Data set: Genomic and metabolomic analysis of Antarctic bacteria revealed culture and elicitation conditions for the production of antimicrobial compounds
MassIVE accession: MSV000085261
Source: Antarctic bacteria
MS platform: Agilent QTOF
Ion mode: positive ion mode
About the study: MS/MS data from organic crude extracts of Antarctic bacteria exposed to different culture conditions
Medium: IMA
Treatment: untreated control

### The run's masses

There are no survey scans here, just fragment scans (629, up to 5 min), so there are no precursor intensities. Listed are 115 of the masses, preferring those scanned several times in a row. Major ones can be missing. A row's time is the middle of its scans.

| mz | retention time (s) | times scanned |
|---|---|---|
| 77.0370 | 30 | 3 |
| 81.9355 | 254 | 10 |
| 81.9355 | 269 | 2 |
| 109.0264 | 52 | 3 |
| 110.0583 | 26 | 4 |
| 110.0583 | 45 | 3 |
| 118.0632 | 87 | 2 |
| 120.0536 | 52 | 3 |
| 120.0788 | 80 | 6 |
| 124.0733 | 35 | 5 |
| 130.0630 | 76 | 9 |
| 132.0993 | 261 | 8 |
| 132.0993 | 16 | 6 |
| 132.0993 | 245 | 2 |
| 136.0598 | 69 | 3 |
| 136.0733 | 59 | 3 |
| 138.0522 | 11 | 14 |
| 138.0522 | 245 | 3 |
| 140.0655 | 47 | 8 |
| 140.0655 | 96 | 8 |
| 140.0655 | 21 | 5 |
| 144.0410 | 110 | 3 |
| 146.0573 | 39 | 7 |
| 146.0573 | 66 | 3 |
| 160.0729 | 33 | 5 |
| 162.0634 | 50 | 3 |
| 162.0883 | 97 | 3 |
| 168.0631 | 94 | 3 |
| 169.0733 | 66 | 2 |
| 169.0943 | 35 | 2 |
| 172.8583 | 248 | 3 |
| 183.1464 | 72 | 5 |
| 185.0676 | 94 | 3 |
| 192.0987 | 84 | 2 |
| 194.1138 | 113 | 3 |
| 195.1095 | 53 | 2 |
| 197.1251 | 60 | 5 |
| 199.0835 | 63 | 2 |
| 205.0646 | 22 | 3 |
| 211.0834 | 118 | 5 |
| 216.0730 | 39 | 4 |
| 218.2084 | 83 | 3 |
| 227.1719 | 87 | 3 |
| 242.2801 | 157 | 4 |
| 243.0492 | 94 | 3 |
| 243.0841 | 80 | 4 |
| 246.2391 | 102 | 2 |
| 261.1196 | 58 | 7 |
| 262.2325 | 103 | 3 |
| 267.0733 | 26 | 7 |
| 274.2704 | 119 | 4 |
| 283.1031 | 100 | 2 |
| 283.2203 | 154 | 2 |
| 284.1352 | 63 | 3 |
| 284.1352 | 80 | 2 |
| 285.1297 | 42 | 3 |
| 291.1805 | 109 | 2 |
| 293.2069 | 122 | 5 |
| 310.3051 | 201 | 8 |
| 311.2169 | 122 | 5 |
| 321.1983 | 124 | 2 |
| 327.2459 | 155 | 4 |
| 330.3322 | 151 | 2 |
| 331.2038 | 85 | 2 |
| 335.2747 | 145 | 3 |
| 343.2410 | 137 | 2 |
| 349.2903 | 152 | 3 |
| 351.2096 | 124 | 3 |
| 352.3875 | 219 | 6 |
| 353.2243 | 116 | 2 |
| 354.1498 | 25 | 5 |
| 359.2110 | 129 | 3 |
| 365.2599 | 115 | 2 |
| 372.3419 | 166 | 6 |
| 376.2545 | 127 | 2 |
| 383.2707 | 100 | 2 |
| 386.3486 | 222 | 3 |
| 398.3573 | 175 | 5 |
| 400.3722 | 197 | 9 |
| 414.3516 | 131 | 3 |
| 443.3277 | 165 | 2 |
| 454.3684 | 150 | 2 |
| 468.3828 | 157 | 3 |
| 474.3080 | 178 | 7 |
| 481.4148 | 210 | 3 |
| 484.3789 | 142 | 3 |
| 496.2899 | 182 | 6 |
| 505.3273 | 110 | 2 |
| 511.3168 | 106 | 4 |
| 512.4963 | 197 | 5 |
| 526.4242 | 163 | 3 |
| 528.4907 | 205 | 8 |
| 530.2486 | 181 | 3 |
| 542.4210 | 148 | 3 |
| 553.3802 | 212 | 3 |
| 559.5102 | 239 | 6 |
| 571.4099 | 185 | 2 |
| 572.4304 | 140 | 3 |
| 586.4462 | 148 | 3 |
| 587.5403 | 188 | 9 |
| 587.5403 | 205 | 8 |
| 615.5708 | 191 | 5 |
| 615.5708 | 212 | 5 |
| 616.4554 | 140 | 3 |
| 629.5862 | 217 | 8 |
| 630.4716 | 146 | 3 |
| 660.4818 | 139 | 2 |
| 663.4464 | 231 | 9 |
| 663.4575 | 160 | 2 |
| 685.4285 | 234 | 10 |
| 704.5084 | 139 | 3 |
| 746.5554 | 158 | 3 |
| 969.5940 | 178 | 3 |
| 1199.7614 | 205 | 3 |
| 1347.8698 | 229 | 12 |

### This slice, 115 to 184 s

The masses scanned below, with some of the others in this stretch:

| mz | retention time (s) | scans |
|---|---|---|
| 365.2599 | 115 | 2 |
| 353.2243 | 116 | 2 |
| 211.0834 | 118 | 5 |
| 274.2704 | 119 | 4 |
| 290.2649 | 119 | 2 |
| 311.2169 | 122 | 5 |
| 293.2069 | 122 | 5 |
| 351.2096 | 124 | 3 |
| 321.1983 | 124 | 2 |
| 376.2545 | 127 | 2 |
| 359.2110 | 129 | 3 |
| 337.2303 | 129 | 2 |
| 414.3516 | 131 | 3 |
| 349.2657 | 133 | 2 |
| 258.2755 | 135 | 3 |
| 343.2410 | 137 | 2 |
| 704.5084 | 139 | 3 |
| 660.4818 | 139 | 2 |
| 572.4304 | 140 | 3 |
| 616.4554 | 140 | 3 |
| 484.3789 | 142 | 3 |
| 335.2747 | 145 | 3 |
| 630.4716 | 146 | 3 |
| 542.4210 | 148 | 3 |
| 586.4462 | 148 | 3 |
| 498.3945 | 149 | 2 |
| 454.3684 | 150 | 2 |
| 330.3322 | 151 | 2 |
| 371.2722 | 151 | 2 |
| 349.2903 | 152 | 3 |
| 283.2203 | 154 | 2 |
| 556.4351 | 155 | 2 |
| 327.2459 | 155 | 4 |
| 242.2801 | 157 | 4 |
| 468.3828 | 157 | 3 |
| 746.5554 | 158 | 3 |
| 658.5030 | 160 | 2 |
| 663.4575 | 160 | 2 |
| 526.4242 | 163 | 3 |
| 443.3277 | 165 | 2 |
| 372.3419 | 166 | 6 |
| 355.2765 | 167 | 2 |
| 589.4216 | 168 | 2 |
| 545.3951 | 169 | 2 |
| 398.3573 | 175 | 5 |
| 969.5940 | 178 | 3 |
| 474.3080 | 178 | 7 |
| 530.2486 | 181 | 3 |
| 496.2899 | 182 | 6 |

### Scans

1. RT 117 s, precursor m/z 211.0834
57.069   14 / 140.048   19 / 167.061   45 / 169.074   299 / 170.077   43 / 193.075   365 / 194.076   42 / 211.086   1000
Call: Likely 1-acetyl beta carboline, CC(=O)c1nccc2c1[nH]c1ccccc12 (C13H10N2O, [M+H]+). Estimated probability 0.73.
Annotated peaks: 211.086: C13H11N2O+ precursor; 193.075: C13H9N2+ (H2O lost); 167.061: C11H7N2+ (C2H4O lost); 140.048: C10H6N+ (C3H5NO lost)
Ranked candidates for C13H10N2O [M+H]+: 73% 1-acetyl beta carboline, CC(=O)c1nccc2c1[nH]c1ccccc12; 5% 1-(3H-benzo[e]benzimidazol-2-yl)ethanone, CC(=O)c1nc2c(ccc3ccccc32)[nH]1; 22% something else

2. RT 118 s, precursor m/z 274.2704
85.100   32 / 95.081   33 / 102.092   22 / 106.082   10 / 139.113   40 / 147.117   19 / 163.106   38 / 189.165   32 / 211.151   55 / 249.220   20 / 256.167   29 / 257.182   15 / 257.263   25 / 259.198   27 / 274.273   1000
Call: Composition C16H36NO2+; not identified further. This scan alone may not settle the call.

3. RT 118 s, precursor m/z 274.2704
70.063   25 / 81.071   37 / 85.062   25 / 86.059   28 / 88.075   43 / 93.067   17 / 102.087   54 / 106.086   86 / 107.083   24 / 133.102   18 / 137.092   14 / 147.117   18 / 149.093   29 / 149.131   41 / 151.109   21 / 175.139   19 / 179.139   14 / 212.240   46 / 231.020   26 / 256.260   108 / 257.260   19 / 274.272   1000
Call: Composition C16H36NO2+; not identified further. This scan alone may not settle the call.

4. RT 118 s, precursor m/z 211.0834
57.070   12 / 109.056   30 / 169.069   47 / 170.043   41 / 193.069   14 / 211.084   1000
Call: Tentative composition C13H11N2O+. This scan alone may not settle the call.

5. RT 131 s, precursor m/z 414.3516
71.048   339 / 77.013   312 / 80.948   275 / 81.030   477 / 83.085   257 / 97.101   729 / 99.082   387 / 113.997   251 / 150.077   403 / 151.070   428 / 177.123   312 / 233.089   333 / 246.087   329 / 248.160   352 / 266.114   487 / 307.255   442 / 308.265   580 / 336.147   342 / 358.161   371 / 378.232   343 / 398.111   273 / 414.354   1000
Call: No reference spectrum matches. Formula: undetermined. Low-mass fragments fit 97.101 C7H13+, 83.085 C6H11+.

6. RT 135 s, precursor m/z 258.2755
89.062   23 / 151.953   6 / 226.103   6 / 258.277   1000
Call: Tentative composition C16H36NO+. This scan alone may not settle the call.

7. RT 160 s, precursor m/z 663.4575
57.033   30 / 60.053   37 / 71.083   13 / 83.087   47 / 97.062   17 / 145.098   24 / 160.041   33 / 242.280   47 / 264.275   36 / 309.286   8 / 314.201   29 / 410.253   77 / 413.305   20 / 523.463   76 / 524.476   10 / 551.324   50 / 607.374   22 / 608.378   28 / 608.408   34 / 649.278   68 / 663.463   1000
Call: Tentative composition C33H68NaO11+. Another ion of the same compound would help confirm this.

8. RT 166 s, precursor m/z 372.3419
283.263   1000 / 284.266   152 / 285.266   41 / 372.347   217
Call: Tentative composition C22H46NO3+. Estimated probability 0.75.
Annotated peaks: 372.347: C22H46NO3+ precursor; 283.263: C18H35O2+ (C4H11NO lost)

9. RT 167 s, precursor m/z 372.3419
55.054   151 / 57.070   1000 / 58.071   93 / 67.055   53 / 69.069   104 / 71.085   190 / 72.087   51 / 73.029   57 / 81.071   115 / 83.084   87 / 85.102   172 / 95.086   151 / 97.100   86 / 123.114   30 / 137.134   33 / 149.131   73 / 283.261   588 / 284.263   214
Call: [M]+ of C22H46NO3; a weak lead is 2-hexadecanoyloxyethyl-(2-hydroxyethyl)-dimethylazanium, CCCCCCCCCCCCCCCC(=O)OCC[N+](C)(C)CCO or something close to it. This scan alone may not settle the call. Estimated probability 0.57.
Annotated peaks: 283.261: C18H35O2+ (C4H11NO lost); 149.131: C11H17+; 97.100: C7H13+; 95.086: C7H11+; 85.102: C6H13+; 83.084: C6H11+; 81.071: C6H9+; 73.029: C3H5O2+; 71.085: C5H11+; 69.069: C5H9+; 67.055: C5H7+; 57.070: C4H9+; 55.054: C4H7+

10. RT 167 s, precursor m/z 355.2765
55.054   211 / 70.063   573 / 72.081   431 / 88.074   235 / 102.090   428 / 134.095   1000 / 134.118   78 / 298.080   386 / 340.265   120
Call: Likely siloxane background ion. This scan alone may not settle the call. Estimated probability 0.93.

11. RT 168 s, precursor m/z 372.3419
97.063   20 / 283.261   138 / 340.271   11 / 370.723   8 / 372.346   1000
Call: [M]+ of C22H46NO3; a weak lead is 2-hexadecanoyloxyethyl-(2-hydroxyethyl)-dimethylazanium, CCCCCCCCCCCCCCCC(=O)OCC[N+](C)(C)CCO or something close to it. This scan alone may not settle the call. Estimated probability 0.55.
Annotated peaks: 372.346: C22H46NO3+ precursor; 283.261: C18H35O2+ (C4H11NO lost); 97.063: C6H9O+

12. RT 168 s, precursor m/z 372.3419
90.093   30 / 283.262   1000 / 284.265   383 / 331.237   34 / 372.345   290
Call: Likely 2-hexadecanoyloxyethyl-(2-hydroxyethyl)-dimethylazanium, CCCCCCCCCCCCCCCC(=O)OCC[N+](C)(C)CCO or a close isomer (C22H46NO3, [M]+). Estimated probability 0.81.
Annotated peaks: 372.345: C22H46NO3+ precursor; 283.262: C18H35O2+ (C4H11NO lost)

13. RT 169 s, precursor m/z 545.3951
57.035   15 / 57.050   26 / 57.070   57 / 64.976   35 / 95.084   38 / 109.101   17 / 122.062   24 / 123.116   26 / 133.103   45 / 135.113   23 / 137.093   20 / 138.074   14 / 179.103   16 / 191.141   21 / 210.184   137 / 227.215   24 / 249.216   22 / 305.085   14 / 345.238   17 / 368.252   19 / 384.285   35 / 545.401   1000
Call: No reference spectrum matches. Tentative formulas, best first: C29H57N2O5S+, score 0.23. Low-mass fragments fit 109.101 C8H13+, 57.070 C4H9+, 57.035 C3H5O+.

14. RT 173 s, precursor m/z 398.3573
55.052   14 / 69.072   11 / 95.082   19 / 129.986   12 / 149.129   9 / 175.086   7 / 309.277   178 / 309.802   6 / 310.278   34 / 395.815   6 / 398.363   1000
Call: Tentative composition C24H48NO3+. This scan alone may not settle the call. Estimated probability 0.86.
Annotated peaks: 398.363: C24H48NO3+ precursor; 309.277: C20H37O2+ (C4H11NO lost)
Ranked candidates for C24H48NO3 [M]+: 27% CCCCCCCCC=CCCCCCCCC(=O)OCC[N+](C)(C)CCO; 73% something else

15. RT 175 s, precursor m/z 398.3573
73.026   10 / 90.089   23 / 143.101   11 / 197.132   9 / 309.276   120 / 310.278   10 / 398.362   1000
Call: Composition C24H48NO3+; not identified further. Estimated probability 0.98. Class: Fatty Acyls. This scan alone may not settle the call.
Annotated peaks: 398.362: C24H48NO3+ precursor; 309.276: C20H37O2+ (C4H11NO lost); 90.089: C4H12NO+
Ranked candidates for C24H48NO3 [M]+: 41% CCCCCCCCC=CCCCCCCCC(=O)OCC[N+](C)(C)CCO; 59% something else

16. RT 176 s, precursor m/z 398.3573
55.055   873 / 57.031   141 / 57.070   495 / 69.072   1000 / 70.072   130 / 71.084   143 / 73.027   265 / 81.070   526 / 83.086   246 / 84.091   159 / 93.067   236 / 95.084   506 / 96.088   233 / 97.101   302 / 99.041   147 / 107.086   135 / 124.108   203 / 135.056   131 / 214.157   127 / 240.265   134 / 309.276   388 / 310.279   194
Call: Composition C24H48NO3+; not identified further. Estimated probability 0.98. Class: Fatty Acyls. This scan alone may not settle the call.
Annotated peaks: 309.276: C20H37O2+ (C4H11NO lost); 107.086: C8H11+; 97.101: C7H13+; 95.084: C7H11+; 83.086: C6H11+; 81.070: C6H9+; 73.027: C3H5O2+; 71.084: C5H11+; 57.070: C4H9+; 55.055: C4H7+
Ranked candidates for C24H48NO3 [M]+: 41% CCCCCCCCC=CCCCCCCCC(=O)OCC[N+](C)(C)CCO; 59% something else

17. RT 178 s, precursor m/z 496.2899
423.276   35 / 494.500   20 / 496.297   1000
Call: Likely formula C28H44NO3P ([M+Na]+, ion C28H44NNaO3P+). Another ion of the same compound would help confirm this. Estimated probability 0.70.

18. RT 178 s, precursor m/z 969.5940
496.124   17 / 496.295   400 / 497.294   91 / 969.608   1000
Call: Appears at about the same time as scan 17, and together they fit one molecule, C28H44NO3P, as [M+Na]+ there and [2M+Na]+ here. So this ion is probably C56H88N2NaO6P2+.

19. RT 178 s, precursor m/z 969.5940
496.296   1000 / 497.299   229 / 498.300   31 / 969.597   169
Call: Appears at about the same time as scan 17, and the two masses fit one molecule, C28H44NO3P, as [M+Na]+ there and [2M+Na]+ here. That would make the ion C56H88N2NaO6P2+.

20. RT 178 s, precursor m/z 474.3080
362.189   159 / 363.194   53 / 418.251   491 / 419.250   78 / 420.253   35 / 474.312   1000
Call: Elutes with scan 17, and the two masses fit one molecule, C28H44NO3P, as [M+Na]+ there and [M+H]+ here. The ion is then C28H45NO3P+.
Annotated peaks: 474.312: C28H45NO3P+ precursor; 418.251: C24H37NO3P+ (C4H8 lost); 362.189: C20H29NO3P+
Ranked candidates for C28H44NO3P [M+H]+: 13% CC(C)(C)c1ccc(OP(N)(=O)Oc2ccc(C(C)(C)C)cc2C(C)(C)C)c(C(C)(C)C)c1 (in silico); 87% something else

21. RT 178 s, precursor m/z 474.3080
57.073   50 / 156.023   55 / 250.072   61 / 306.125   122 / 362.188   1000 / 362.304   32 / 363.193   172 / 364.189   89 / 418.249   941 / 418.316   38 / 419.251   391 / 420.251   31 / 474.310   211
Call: Elutes with scan 17, and together they fit one molecule, C28H44NO3P, as [M+Na]+ there and [M+H]+ here. So this ion is probably C28H45NO3P+.
Annotated peaks: 474.310: C28H45NO3P+ precursor; 418.249: C24H37NO3P+ (C4H8 lost); 362.188: C20H29NO3P+; 306.125: C16H21NO3P+
Ranked candidates for C28H44NO3P [M+H]+: 13% CC(C)(C)c1ccc(OP(N)(=O)Oc2ccc(C(C)(C)C)cc2C(C)(C)C)c(C(C)(C)C)c1 (in silico); 87% something else

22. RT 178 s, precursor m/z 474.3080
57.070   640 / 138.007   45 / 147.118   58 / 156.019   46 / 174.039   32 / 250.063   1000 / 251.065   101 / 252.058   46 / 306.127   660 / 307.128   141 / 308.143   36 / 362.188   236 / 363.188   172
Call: Comes out with scan 17, and together they fit one molecule, C28H44NO3P, as [M+Na]+ there and [M+H]+ here. So this ion is probably C28H45NO3P+.
Annotated peaks: 362.188: C20H29NO3P+; 306.127: C16H21NO3P+; 147.118: C11H15+; 57.070: C4H9+
Ranked candidates for C28H44NO3P [M+H]+: 18% CC(C)(C)c1ccc(OP(N)(=O)Oc2ccc(C(C)(C)C)cc2C(C)(C)C)c(C(C)(C)C)c1 (in silico); 82% something else

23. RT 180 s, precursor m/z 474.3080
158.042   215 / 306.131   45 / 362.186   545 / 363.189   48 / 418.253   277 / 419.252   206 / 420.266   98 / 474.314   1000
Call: Appears at about the same time as scan 17, and together they fit one molecule, C28H44NO3P, as [M+Na]+ there and [M+H]+ here. That would make the ion C28H45NO3P+.
Annotated peaks: 474.314: C28H45NO3P+ precursor; 420.266: C24H39NO3P+ (C4H6 lost); 418.253: C24H37NO3P+ (C4H8 lost); 362.186: C20H29NO3P+
Ranked candidates for C28H44NO3P [M+H]+: 13% CC(C)(C)c1ccc(OP(N)(=O)Oc2ccc(C(C)(C)C)cc2C(C)(C)C)c(C(C)(C)C)c1 (in silico); 87% something else

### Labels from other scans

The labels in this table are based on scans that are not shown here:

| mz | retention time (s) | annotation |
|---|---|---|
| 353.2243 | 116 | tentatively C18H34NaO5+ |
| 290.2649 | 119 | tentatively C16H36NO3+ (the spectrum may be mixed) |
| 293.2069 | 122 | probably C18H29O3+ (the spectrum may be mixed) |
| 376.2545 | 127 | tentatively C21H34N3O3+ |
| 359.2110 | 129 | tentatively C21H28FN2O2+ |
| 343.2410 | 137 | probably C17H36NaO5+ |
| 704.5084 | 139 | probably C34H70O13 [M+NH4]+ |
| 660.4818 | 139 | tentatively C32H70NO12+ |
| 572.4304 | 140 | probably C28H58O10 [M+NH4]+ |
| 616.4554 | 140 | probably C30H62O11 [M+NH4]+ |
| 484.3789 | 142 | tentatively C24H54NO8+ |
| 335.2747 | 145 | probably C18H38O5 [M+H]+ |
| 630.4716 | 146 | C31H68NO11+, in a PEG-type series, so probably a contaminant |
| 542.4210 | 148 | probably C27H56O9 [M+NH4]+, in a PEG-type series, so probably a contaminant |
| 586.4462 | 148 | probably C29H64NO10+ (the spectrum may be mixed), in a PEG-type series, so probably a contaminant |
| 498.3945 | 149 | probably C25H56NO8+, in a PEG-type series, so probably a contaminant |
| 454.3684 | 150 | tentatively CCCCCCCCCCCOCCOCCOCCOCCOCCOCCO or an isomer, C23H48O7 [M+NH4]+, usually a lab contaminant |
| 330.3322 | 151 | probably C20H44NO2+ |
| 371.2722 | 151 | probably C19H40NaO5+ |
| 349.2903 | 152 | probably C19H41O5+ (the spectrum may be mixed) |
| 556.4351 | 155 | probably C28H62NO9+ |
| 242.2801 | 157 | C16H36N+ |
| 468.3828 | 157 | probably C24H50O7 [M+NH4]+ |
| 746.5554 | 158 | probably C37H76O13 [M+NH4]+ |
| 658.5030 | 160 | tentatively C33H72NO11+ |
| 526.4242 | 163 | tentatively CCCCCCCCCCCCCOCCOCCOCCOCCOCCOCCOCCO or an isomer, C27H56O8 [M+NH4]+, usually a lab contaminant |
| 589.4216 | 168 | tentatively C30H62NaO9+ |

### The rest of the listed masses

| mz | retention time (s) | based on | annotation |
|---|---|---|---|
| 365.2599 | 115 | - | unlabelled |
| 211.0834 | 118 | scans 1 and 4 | likely 1-acetyl beta carboline, C13H10N2O [M+H]+ |
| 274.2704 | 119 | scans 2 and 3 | probably C16H36NO2+ |
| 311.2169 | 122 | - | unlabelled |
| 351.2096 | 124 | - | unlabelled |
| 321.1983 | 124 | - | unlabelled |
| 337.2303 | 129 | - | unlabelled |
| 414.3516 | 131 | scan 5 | unlabelled |
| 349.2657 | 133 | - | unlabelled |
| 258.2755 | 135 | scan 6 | tentatively C16H36NO+ |
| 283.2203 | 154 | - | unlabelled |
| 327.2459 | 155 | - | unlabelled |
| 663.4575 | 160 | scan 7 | tentatively C33H68NaO11+ |
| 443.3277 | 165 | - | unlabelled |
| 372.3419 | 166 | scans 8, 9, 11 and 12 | likely 2-hexadecanoyloxyethyl-(2-hydroxyethyl)-dimethylazanium or an isomer, C22H46NO3 [M]+ |
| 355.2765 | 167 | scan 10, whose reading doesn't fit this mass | unlabelled |
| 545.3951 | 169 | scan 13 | unlabelled |
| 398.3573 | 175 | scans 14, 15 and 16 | tentatively C24H48NO3+ |
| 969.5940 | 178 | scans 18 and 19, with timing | probably [2M+Na]+ of the molecule that gives 474.3080 (C28H44NO3P) |
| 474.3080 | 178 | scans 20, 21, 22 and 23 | probably C28H44NO3P [M+H]+ |
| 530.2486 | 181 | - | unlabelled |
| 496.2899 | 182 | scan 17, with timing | probably [M+Na]+ of the molecule that gives 474.3080 (C28H44NO3P) |

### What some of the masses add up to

- At 178 s, 3 masses probably come from one molecule, C28H44NO3P: 474.3080 [M+H]+, 496.2899 [M+Na]+ and 969.5940 [2M+Na]+.